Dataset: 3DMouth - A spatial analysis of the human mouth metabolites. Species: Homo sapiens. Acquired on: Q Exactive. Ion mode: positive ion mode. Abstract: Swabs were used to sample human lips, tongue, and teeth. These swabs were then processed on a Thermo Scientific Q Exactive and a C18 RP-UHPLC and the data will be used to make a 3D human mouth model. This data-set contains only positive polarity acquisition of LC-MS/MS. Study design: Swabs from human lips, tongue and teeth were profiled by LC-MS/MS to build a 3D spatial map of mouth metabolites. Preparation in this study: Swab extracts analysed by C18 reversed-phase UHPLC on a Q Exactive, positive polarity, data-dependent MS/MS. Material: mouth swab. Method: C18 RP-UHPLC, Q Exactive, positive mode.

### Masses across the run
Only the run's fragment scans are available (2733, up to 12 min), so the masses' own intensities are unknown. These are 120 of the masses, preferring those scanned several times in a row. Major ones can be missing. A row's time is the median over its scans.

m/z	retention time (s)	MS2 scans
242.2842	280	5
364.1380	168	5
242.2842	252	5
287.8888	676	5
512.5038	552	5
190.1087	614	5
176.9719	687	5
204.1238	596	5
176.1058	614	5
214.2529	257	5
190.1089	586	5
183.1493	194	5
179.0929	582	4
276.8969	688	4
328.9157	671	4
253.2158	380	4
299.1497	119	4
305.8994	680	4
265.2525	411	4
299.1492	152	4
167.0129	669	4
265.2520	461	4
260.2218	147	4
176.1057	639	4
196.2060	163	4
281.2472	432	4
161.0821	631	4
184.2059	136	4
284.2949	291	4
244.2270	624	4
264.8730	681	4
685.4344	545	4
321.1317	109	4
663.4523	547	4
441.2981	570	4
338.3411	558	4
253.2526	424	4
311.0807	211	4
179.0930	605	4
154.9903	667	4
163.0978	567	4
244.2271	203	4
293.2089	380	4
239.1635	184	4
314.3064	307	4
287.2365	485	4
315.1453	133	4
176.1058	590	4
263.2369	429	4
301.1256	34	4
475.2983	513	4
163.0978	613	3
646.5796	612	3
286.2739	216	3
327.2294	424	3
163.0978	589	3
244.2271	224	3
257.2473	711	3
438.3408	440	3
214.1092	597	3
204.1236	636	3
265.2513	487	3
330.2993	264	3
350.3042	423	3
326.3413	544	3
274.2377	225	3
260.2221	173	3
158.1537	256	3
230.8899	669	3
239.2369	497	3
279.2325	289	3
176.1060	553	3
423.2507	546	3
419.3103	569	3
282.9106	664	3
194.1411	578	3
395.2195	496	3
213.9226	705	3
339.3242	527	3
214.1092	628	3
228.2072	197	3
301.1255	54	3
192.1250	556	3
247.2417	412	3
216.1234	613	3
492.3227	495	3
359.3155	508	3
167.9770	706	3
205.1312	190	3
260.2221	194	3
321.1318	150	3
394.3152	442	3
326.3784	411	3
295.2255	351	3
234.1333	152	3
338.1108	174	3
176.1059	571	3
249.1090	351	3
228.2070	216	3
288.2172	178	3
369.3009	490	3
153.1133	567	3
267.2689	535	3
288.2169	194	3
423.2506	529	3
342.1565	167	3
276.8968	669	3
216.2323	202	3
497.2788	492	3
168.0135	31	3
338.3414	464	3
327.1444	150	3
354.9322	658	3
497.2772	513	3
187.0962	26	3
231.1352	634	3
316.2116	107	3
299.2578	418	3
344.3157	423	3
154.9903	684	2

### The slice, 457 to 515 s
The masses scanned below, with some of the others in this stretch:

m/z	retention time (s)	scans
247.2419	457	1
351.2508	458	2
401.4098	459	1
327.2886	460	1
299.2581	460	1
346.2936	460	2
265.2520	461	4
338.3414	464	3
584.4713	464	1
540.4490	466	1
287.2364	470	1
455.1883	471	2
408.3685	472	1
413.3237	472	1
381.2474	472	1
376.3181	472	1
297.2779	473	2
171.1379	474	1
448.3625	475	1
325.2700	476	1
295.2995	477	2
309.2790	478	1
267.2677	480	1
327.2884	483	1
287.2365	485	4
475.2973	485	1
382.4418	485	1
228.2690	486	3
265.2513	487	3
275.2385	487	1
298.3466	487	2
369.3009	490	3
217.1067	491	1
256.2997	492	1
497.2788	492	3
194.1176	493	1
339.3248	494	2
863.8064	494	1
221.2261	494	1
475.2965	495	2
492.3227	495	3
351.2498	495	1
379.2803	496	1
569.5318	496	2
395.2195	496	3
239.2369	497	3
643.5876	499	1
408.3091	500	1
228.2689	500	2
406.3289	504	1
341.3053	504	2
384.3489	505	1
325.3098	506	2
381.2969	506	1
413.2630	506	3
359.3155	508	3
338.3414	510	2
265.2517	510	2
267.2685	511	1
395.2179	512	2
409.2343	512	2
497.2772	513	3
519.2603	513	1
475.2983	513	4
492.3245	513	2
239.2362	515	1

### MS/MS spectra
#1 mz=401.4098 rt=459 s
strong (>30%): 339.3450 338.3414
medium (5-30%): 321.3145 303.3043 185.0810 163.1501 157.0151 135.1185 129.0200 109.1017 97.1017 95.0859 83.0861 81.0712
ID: Ion formula probably C24H53N2O2+. Confidence 0.51.
Assigned peaks: 338.3414 = C22H44NO+; 303.3043 = C17H39N2O2+; 163.1501 = C12H19+; 135.1185 = C10H15+; 109.1017 = C8H13+; 97.1017 = C7H13+; 95.0859 = C7H11+; 83.0861 = C6H11+; 81.0712 = C6H9+

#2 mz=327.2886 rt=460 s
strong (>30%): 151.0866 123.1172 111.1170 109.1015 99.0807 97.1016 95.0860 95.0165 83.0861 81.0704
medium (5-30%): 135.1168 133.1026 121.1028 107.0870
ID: Ion formula C20H39O3+; adduct and structure open. Confidence 0.99.
Assigned peaks: 135.1168 = C10H15+; 133.1026 = C10H13+; 123.1172 = C9H15+; 121.1028 = C9H13+; 111.1170 = C8H15+; 109.1015 = C8H13+; 107.0870 = C8H11+; 99.0807 = C6H11O+; 97.1016 = C7H13+; 95.0860 = C7H11+; 83.0861 = C6H11+; 81.0704 = C6H9+

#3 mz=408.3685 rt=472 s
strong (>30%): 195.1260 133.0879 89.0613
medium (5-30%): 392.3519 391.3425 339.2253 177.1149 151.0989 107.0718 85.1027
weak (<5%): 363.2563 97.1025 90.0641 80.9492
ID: Tentatively 2-[2-[2-(2-tetradecoxyethoxy)ethoxy]ethoxy]ethanol, CCCCCCCCCCCCCCOCCOCCOCCOCCO or a related isomer (C22H46O5, [M+NH4]+). Confidence 0.69. Class: Organooxygen compounds.
Assigned peaks: 391.3425 = C22H47O5+; 107.0718 = C4H11O3+; 85.1027 = C6H13+

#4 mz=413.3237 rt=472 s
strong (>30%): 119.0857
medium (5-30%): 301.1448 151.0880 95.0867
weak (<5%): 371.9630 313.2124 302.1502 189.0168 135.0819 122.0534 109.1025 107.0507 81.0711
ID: Appears at about the same time as scan 3, and the two masses fit one molecule, C22H46O5, as [M+NH4]+ there and [M+Na]+ here. From this scan alone: Fragments with one fitting formula: 95.0867 C7H11+.

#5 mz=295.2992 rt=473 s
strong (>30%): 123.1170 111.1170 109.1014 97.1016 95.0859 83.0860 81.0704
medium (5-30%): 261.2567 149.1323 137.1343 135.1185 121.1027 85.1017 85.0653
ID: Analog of Lactobacillic acid (CCCCCCC1CC1CCCCCCCCCC(=O)O); mass difference -1.9793, +CH2 -O. Likely C20H38O, observed as [M+H]+. The link is tentative.
Assigned peaks: 261.2567 = C19H33+; 149.1323 = C11H17+; 137.1343 = C10H17+; 135.1185 = C10H15+; 123.1170 = C9H15+; 121.1027 = C9H13+; 111.1170 = C8H15+; 109.1014 = C8H13+; 97.1016 = C7H13+; 95.0859 = C7H11+; 85.1017 = C6H13+; 85.0653 = C5H9O+; 83.0860 = C6H11+; 81.0704 = C6H9+

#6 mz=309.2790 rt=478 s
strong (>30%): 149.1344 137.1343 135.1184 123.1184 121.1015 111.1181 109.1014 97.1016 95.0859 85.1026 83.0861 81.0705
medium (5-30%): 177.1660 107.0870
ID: Ion formula C20H37O2+; adduct and structure open. Confidence 1.00. Class: Fatty Acyls.
Assigned peaks: 177.1660 = C13H21+; 149.1344 = C11H17+; 137.1343 = C10H17+; 135.1184 = C10H15+; 123.1184 = C9H15+; 121.1015 = C9H13+; 111.1181 = C8H15+; 109.1014 = C8H13+; 107.0870 = C8H11+; 97.1016 = C7H13+; 95.0859 = C7H11+; 85.1026 = C6H13+; 83.0861 = C6H11+; 81.0705 = C6H9+

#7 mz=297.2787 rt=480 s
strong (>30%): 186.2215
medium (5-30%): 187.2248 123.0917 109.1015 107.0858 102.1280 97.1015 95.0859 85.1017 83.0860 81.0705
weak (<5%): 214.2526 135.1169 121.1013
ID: Ion formula C19H37O2+; adduct and structure open. A better scan would help confirm this. Some main peaks are unassigned, so the spectrum may be mixed.

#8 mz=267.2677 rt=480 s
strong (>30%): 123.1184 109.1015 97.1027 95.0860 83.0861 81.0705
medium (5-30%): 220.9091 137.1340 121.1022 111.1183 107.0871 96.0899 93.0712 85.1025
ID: [M+H]+ of C18H34O. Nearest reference: FOH 18:2; the fit is partial. Belongs to fatty alcohol.
Assigned peaks: 137.1340 = C10H17+; 123.1184 = C9H15+; 111.1183 = C8H15+; 109.1015 = C8H13+; 97.1027 = C7H13+; 95.0860 = C7H11+; 85.1025 = C6H13+; 83.0861 = C6H11+; 81.0705 = C6H9+

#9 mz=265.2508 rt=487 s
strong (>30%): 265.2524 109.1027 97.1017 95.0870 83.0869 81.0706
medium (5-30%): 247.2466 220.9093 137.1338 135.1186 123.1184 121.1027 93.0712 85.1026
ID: Ion formula C18H33O+; adduct and structure open. Confidence 1.00.
Assigned peaks: 265.2524 = C18H33O+ precursor; 137.1338 = C10H17+; 135.1186 = C10H15+; 123.1184 = C9H15+; 121.1027 = C9H13+; 109.1027 = C8H13+; 97.1017 = C7H13+; 95.0870 = C7H11+; 93.0712 = C7H9+; 85.1026 = C6H13+; 83.0869 = C6H11+; 81.0706 = C6H9+

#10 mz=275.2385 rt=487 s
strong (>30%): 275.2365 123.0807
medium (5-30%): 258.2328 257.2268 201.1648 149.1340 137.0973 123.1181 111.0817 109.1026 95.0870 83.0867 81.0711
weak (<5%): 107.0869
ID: C19H31O+; most likely C19H30O as [M+H]+. No structure assigned. Confidence 0.78.
Assigned peaks: 275.2365 = C19H31O+ precursor; 257.2268 = C19H29+; 201.1648 = C15H21+; 149.1340 = C11H17+; 137.0973 = C9H13O+; 123.1181 = C9H15+; 123.0807 = C8H11O+; 111.0817 = C7H11O+; 109.1026 = C8H13+; 107.0869 = C8H11+; 95.0870 = C7H11+; 83.0867 = C6H11+; 81.0711 = C6H9+
Structure candidates for C19H30O [M+H]+, most likely first: CC1(C)CCCC2(C)C1CCC1CC3CC12CCC3=O (9%); CC1=CCC2C(CCC3C(C)(C)CCCC23C)C(=O)C1 (3%); something else (88%)

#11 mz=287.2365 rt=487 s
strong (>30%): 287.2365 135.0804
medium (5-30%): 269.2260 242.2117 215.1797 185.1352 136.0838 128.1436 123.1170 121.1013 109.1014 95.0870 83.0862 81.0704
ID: Ion formula C20H31O+; adduct and structure open. Confidence 1.00.
Assigned peaks: 287.2365 = C20H31O+ precursor; 269.2260 = C20H29+; 215.1797 = C16H23+; 135.0804 = C9H11O+; 123.1170 = C9H15+; 121.1013 = C9H13+; 109.1014 = C8H13+; 95.0870 = C7H11+; 83.0862 = C6H11+; 81.0704 = C6H9+

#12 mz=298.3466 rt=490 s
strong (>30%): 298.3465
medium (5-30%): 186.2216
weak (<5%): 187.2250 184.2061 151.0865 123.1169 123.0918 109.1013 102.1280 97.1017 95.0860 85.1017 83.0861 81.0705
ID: Ion formula C20H44N+; adduct and structure open. Confidence 0.97. Class: Organonitrogen compounds.
Assigned peaks: 298.3465 = C20H44N+ precursor; 186.2216 = C12H28N+; 102.1280 = C6H16N+; 97.1017 = C7H13+; 83.0861 = C6H11+

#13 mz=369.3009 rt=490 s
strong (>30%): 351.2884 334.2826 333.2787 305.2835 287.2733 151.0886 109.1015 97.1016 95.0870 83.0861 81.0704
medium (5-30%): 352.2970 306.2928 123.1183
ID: Ion formula C22H41O4+; adduct and structure open. Confidence 0.99.
Assigned peaks: 351.2884 = C22H39O3+; 333.2787 = C22H37O2+; 305.2835 = C21H37O+; 287.2733 = C21H35+; 123.1183 = C9H15+; 109.1015 = C8H13+; 97.1016 = C7H13+; 95.0870 = C7H11+; 83.0861 = C6H11+; 81.0704 = C6H9+

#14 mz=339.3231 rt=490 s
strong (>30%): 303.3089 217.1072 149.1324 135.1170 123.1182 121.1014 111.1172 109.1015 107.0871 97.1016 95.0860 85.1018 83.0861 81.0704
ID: C22H43O2+; most likely C22H42O2 as [M+H]+. No structure assigned. Confidence 0.73.
Assigned peaks: 149.1324 = C11H17+; 135.1170 = C10H15+; 123.1182 = C9H15+; 121.1014 = C9H13+; 111.1172 = C8H15+; 109.1015 = C8H13+; 107.0871 = C8H11+; 97.1016 = C7H13+; 95.0860 = C7H11+; 85.1018 = C6H13+; 83.0861 = C6H11+; 81.0704 = C6H9+

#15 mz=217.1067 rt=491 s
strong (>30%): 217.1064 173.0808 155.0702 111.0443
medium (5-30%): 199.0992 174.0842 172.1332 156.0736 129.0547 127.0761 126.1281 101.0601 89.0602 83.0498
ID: Ion formula C10H17O5+; adduct and structure open. Confidence 0.99.
Assigned peaks: 217.1064 = C10H17O5+ precursor; 173.0808 = C8H13O4+; 155.0702 = C8H11O3+; 129.0547 = C6H9O3+; 127.0761 = C7H11O2+; 111.0443 = C6H7O2+; 101.0601 = C5H9O2+; 89.0602 = C4H9O2+; 83.0498 = C5H7O+

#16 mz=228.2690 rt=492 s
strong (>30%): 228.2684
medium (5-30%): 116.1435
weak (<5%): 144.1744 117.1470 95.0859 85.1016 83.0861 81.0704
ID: Ion formula C15H34N+; adduct and structure open. Confidence 0.98. Class: Organonitrogen compounds.
Assigned peaks: 228.2684 = C15H34N+ precursor; 116.1435 = C7H18N+

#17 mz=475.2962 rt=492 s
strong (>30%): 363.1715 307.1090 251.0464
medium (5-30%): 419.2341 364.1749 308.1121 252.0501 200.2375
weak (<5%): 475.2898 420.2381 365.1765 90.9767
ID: C28H44O4P+; most likely C28H43O4P as [M+H]+. No structure assigned. Confidence 0.90. Class: Organic phosphoric acids and derivatives.
Assigned peaks: 419.2341 = C24H36O4P+; 363.1715 = C20H28O4P+; 307.1090 = C16H20O4P+; 251.0464 = C12H12O4P+

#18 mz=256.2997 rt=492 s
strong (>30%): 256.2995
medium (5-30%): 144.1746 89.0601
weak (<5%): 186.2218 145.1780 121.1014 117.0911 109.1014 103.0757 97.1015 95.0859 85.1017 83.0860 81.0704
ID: Ion formula C17H38N+; adduct and structure open. Confidence 1.00. Class: Organonitrogen compounds.
Assigned peaks: 256.2995 = C17H38N+ precursor; 186.2218 = C12H28N+; 144.1746 = C9H22N+; 97.1015 = C7H13+; 85.1017 = C6H13+; 83.0860 = C6H11+

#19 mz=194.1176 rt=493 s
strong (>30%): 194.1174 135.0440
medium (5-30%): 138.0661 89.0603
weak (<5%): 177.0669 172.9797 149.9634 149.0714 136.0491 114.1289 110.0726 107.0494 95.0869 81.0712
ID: Ion formula C11H16NO2+; adduct and structure open. Confidence 0.99.
Assigned peaks: 194.1174 = C11H16NO2+ precursor; 135.0440 = C8H7O2+; 107.0494 = C7H7O+

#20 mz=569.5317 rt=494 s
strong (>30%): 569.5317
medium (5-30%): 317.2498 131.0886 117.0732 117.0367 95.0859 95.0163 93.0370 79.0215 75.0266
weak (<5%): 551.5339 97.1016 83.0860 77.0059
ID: Fragments with one fitting formula: 97.1016 C7H13+, 95.0859 C7H11+, 83.0860 C6H11+.

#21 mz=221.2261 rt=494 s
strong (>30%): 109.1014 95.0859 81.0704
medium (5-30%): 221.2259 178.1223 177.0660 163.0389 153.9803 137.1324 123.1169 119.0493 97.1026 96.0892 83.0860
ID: Ion formula C16H29+; adduct and structure open. Confidence 1.00.
Assigned peaks: 221.2259 = C16H29+ precursor; 137.1324 = C10H17+; 123.1169 = C9H15+; 109.1014 = C8H13+; 97.1026 = C7H13+; 95.0859 = C7H11+; 83.0860 = C6H11+; 81.0704 = C6H9+

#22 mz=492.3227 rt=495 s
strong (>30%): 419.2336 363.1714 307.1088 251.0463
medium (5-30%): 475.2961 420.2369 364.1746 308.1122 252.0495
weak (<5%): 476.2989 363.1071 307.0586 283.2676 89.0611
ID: Elutes with scan 17, and the two masses fit one molecule, C28H43O4P, as [M+H]+ there and [M+NH4]+ here. [M+NH4]+ of C28H43O4P; best candidate, uncertain: bis(2,4-ditert-butylphenyl) hydrogen phosphate, CC(C)(C)c1ccc(OP(=O)(O)Oc2ccc(C(C)(C)C)cc2C(C)(C)C)c(C(C)(C)C)c1. Confidence 0.64. Class: Organic phosphoric acids and derivatives.
Assigned peaks: 475.2961 = C28H44O4P+; 419.2336 = C24H36O4P+; 363.1714 = C20H28O4P+; 307.1088 = C16H20O4P+; 251.0463 = C12H12O4P+
Structure candidates for C28H43O4P [M+NH4]+, most likely first: bis(2,4-ditert-butylphenyl) hydrogen phosphate, CC(C)(C)c1ccc(OP(=O)(O)Oc2ccc(C(C)(C)C)cc2C(C)(C)C)c(C(C)(C)C)c1 (64%); bis(2,6-ditert-butylphenyl) hydrogen phosphate, CC(C)(C)c1cccc(C(C)(C)C)c1OP(=O)(O)Oc1c(C(C)(C)C)cccc1C(C)(C)C (4%); bis(3,5-ditert-butylphenyl) hydrogen phosphate, CC(C)(C)c1cc(OP(=O)(O)Oc2cc(C(C)(C)C)cc(C(C)(C)C)c2)cc(C(C)(C)C)c1 (3%); something else (29%)

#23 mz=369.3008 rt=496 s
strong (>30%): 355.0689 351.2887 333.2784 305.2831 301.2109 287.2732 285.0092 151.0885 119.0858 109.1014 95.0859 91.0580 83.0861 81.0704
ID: C22H41O4+; most likely C22H40O4 as [M+H]+. No structure assigned. Confidence 0.85.
Assigned peaks: 351.2887 = C22H39O3+; 333.2784 = C22H37O2+; 305.2831 = C21H37O+; 287.2732 = C21H35+; 119.0858 = C9H11+; 109.1014 = C8H13+; 95.0859 = C7H11+; 83.0861 = C6H11+; 81.0704 = C6H9+

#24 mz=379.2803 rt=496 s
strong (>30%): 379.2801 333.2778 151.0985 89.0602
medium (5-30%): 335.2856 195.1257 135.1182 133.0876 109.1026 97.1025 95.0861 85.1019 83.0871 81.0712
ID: Precursor loses CH2O2 to 333.2778. Tentative formulas, best first: C18H39N2O6+, score 0.76. The first would be C18H38N2O6 as [M+H]+. Under C18H39N2O6+: assigned ions: 333.2778 C17H37N2O4+, 151.0985 C6H15O4+, 135.1182 C10H15+, 133.0876 C6H13O3+, 109.1026 C8H13+, 97.1025 C7H13+, 95.0861 C7H11+, 89.0602 C4H9O2+, 85.1019 C6H13+, 83.0871 C6H11+, 81.0712 C6H9+.

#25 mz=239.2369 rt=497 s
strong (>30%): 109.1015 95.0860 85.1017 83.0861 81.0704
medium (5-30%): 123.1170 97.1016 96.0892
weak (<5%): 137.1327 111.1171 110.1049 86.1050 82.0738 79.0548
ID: Ion formula C16H31O+; adduct and structure open. Confidence 1.00. Class: Fatty Acyls.
Assigned peaks: 123.1170 = C9H15+; 109.1015 = C8H13+; 97.1016 = C7H13+; 95.0860 = C7H11+; 85.1017 = C6H13+; 83.0861 = C6H11+; 81.0704 = C6H9+

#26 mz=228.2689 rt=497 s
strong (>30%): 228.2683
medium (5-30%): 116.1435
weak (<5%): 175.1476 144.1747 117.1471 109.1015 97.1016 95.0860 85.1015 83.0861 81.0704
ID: Ion formula C15H34N+; adduct and structure open. Confidence 0.98. Class: Organonitrogen compounds.
Assigned peaks: 228.2683 = C15H34N+ precursor; 116.1435 = C7H18N+; 83.0861 = C6H11+

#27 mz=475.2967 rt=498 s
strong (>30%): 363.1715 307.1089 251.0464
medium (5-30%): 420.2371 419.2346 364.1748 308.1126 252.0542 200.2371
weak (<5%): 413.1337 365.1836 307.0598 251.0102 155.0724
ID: Elutes with scan 22, and the two masses fit one molecule, C28H43O4P, as [M+NH4]+ there and [M+H]+ here. So this ion is probably C28H44O4P+.
Assigned peaks: 419.2346 = C24H36O4P+; 363.1715 = C20H28O4P+; 307.1089 = C16H20O4P+; 251.0464 = C12H12O4P+

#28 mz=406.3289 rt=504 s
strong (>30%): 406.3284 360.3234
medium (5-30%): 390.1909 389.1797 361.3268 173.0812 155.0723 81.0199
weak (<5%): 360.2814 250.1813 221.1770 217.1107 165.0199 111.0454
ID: C23H45NNaO3+; most likely C23H45NO3 as [M+Na]+. No structure assigned. This ion alone may not settle the call. Confidence 0.92.
Assigned peaks: 406.3284 = C23H45NNaO3+ precursor; 360.3234 = C22H43NNaO+

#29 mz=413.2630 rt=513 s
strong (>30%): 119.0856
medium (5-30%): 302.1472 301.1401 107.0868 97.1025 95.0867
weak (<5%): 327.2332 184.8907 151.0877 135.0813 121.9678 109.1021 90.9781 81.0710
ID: C24H38NaO4+; most likely C24H38O4 as [M+Na]+. No structure assigned. Confidence 0.84. Class: Benzene and substituted derivatives.
Assigned peaks: 301.1401 = C16H22NaO4+; 135.0813 = C9H11O+; 119.0856 = C9H11+; 109.1021 = C8H13+; 107.0868 = C8H11+; 97.1025 = C7H13+; 95.0867 = C7H11+; 90.9781 = C3NaO2+; 81.0710 = C6H9+

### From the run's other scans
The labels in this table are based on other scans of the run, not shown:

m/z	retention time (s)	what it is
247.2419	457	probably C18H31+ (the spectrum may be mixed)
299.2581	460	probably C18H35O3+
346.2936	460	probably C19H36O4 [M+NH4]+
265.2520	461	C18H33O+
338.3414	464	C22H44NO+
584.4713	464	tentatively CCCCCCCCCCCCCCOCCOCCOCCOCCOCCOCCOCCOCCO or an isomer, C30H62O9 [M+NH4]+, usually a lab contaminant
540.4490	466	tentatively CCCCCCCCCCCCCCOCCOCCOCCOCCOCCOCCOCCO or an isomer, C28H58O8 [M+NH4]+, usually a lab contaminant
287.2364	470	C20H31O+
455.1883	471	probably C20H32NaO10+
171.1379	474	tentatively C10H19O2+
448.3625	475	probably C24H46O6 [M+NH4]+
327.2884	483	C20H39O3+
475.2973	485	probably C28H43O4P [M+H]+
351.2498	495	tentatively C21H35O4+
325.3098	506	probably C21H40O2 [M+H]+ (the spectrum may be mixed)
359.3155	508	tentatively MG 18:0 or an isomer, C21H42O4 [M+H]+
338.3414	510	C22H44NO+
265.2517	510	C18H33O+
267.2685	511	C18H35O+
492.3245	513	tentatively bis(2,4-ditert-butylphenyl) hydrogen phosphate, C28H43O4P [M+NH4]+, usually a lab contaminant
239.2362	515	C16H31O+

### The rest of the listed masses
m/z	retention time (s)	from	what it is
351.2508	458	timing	probably [M+Na]+ of the molecule that gives 346.2936 (C19H36O4)
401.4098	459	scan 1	tentatively C24H53N2O2+
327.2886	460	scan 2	C20H39O3+
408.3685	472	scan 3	tentatively 2-[2-[2-(2-tetradecoxyethoxy)ethoxy]ethoxy]ethanol or an isomer, C22H46O5 [M+NH4]+, usually a lab contaminant
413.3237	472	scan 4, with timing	probably [M+Na]+ of the molecule that gives 408.3685 (C22H46O5), usually a lab contaminant
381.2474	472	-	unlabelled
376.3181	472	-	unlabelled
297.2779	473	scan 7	probably C19H37O2+ (the spectrum may be mixed)
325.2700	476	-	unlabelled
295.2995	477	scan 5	probably C20H38O [M+H]+
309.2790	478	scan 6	C20H37O2+
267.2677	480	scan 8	tentatively FOH 18:2 or an isomer, C18H34O [M+H]+
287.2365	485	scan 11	C20H31O+
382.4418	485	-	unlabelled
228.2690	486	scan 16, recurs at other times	C15H34N+ (perhaps background, or a peak's tail)
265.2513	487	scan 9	C18H33O+
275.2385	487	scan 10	probably C19H30O [M+H]+
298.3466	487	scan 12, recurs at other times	C20H44N+ (perhaps background, or a peak's tail)
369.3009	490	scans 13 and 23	probably C22H40O4 [M+H]+
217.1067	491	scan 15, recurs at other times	C10H17O5+ (perhaps background, or a peak's tail)
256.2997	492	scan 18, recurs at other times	C17H38N+ (perhaps background, or a peak's tail)
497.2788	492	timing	probably [M+Na]+ of the molecule that gives 492.3227 (C28H43O4P), usually a lab contaminant
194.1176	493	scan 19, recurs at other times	C11H16NO2+ (perhaps background, or a peak's tail)
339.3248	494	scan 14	probably C22H42O2 [M+H]+
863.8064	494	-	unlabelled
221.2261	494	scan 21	C16H29+
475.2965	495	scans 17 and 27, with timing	probably [M+H]+ of the molecule that gives 492.3227 (C28H43O4P), usually a lab contaminant
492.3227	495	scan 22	tentatively bis(2,4-ditert-butylphenyl) hydrogen phosphate, C28H43O4P [M+NH4]+, usually a lab contaminant
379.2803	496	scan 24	unlabelled
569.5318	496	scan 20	unlabelled
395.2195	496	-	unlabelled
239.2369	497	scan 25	C16H31O+
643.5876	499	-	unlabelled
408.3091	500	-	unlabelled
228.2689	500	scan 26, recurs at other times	C15H34N+ (perhaps background, or a peak's tail)
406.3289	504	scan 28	probably C23H45NO3 [M+Na]+
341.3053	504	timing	probably [M+H-H2O]+ of the molecule that gives 359.3155 (tentatively MG 18:0 or an isomer)
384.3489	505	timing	probably [M+H]+ of the molecule that gives 406.3289 (C23H45NO3)
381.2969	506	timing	probably [M+Na]+ of the molecule that gives 359.3155 (tentatively MG 18:0 or an isomer)
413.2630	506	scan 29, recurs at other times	probably C24H38O4 [M+Na]+ (perhaps background, or a peak's tail)
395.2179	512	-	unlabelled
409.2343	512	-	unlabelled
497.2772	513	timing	probably [M+Na]+ of the molecule that gives 492.3245 (C28H43O4P), usually a lab contaminant
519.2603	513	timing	probably [M+2Na-H]+ of the molecule that gives 492.3245 (C28H43O4P), usually a lab contaminant
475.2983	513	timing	probably [M+H]+ of the molecule that gives 492.3245 (C28H43O4P), usually a lab contaminant

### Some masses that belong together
- At 460 s, 2 masses probably come from one molecule, C19H36O4: 346.2936 [M+NH4]+ and 351.2508 [M+Na]+.
- At 472 s, 2 masses probably come from one molecule, tentatively 2-[2-[2-(2-tetradecoxyethoxy)ethoxy]ethoxy]ethanol or an isomer (C22H46O5), usually a lab contaminant: 408.3685 [M+NH4]+ and 413.3237 [M+Na]+.
- At 495 s, 3 masses probably come from one molecule, tentatively bis(2,4-ditert-butylphenyl) hydrogen phosphate (C28H43O4P), usually a lab contaminant: 492.3227 [M+NH4]+, 475.2965 [M+H]+ and 497.2788 [M+Na]+.
- At 504 s, 2 masses probably come from one molecule, C23H45NO3: 406.3289 [M+Na]+ and 384.3489 [M+H]+.
- At 508 s, 3 masses probably come from one molecule, tentatively MG 18:0 or an isomer (C21H42O4): 359.3155 [M+H]+, 381.2969 [M+Na]+ and 341.3053 [M+H-H2O]+.
- At 513 s, 4 masses probably come from one molecule, tentatively bis(2,4-ditert-butylphenyl) hydrogen phosphate (C28H43O4P), usually a lab contaminant: 492.3245 [M+NH4]+, 475.2983 [M+H]+, 497.2772 [M+Na]+ and 519.2603 [M+2Na-H]+.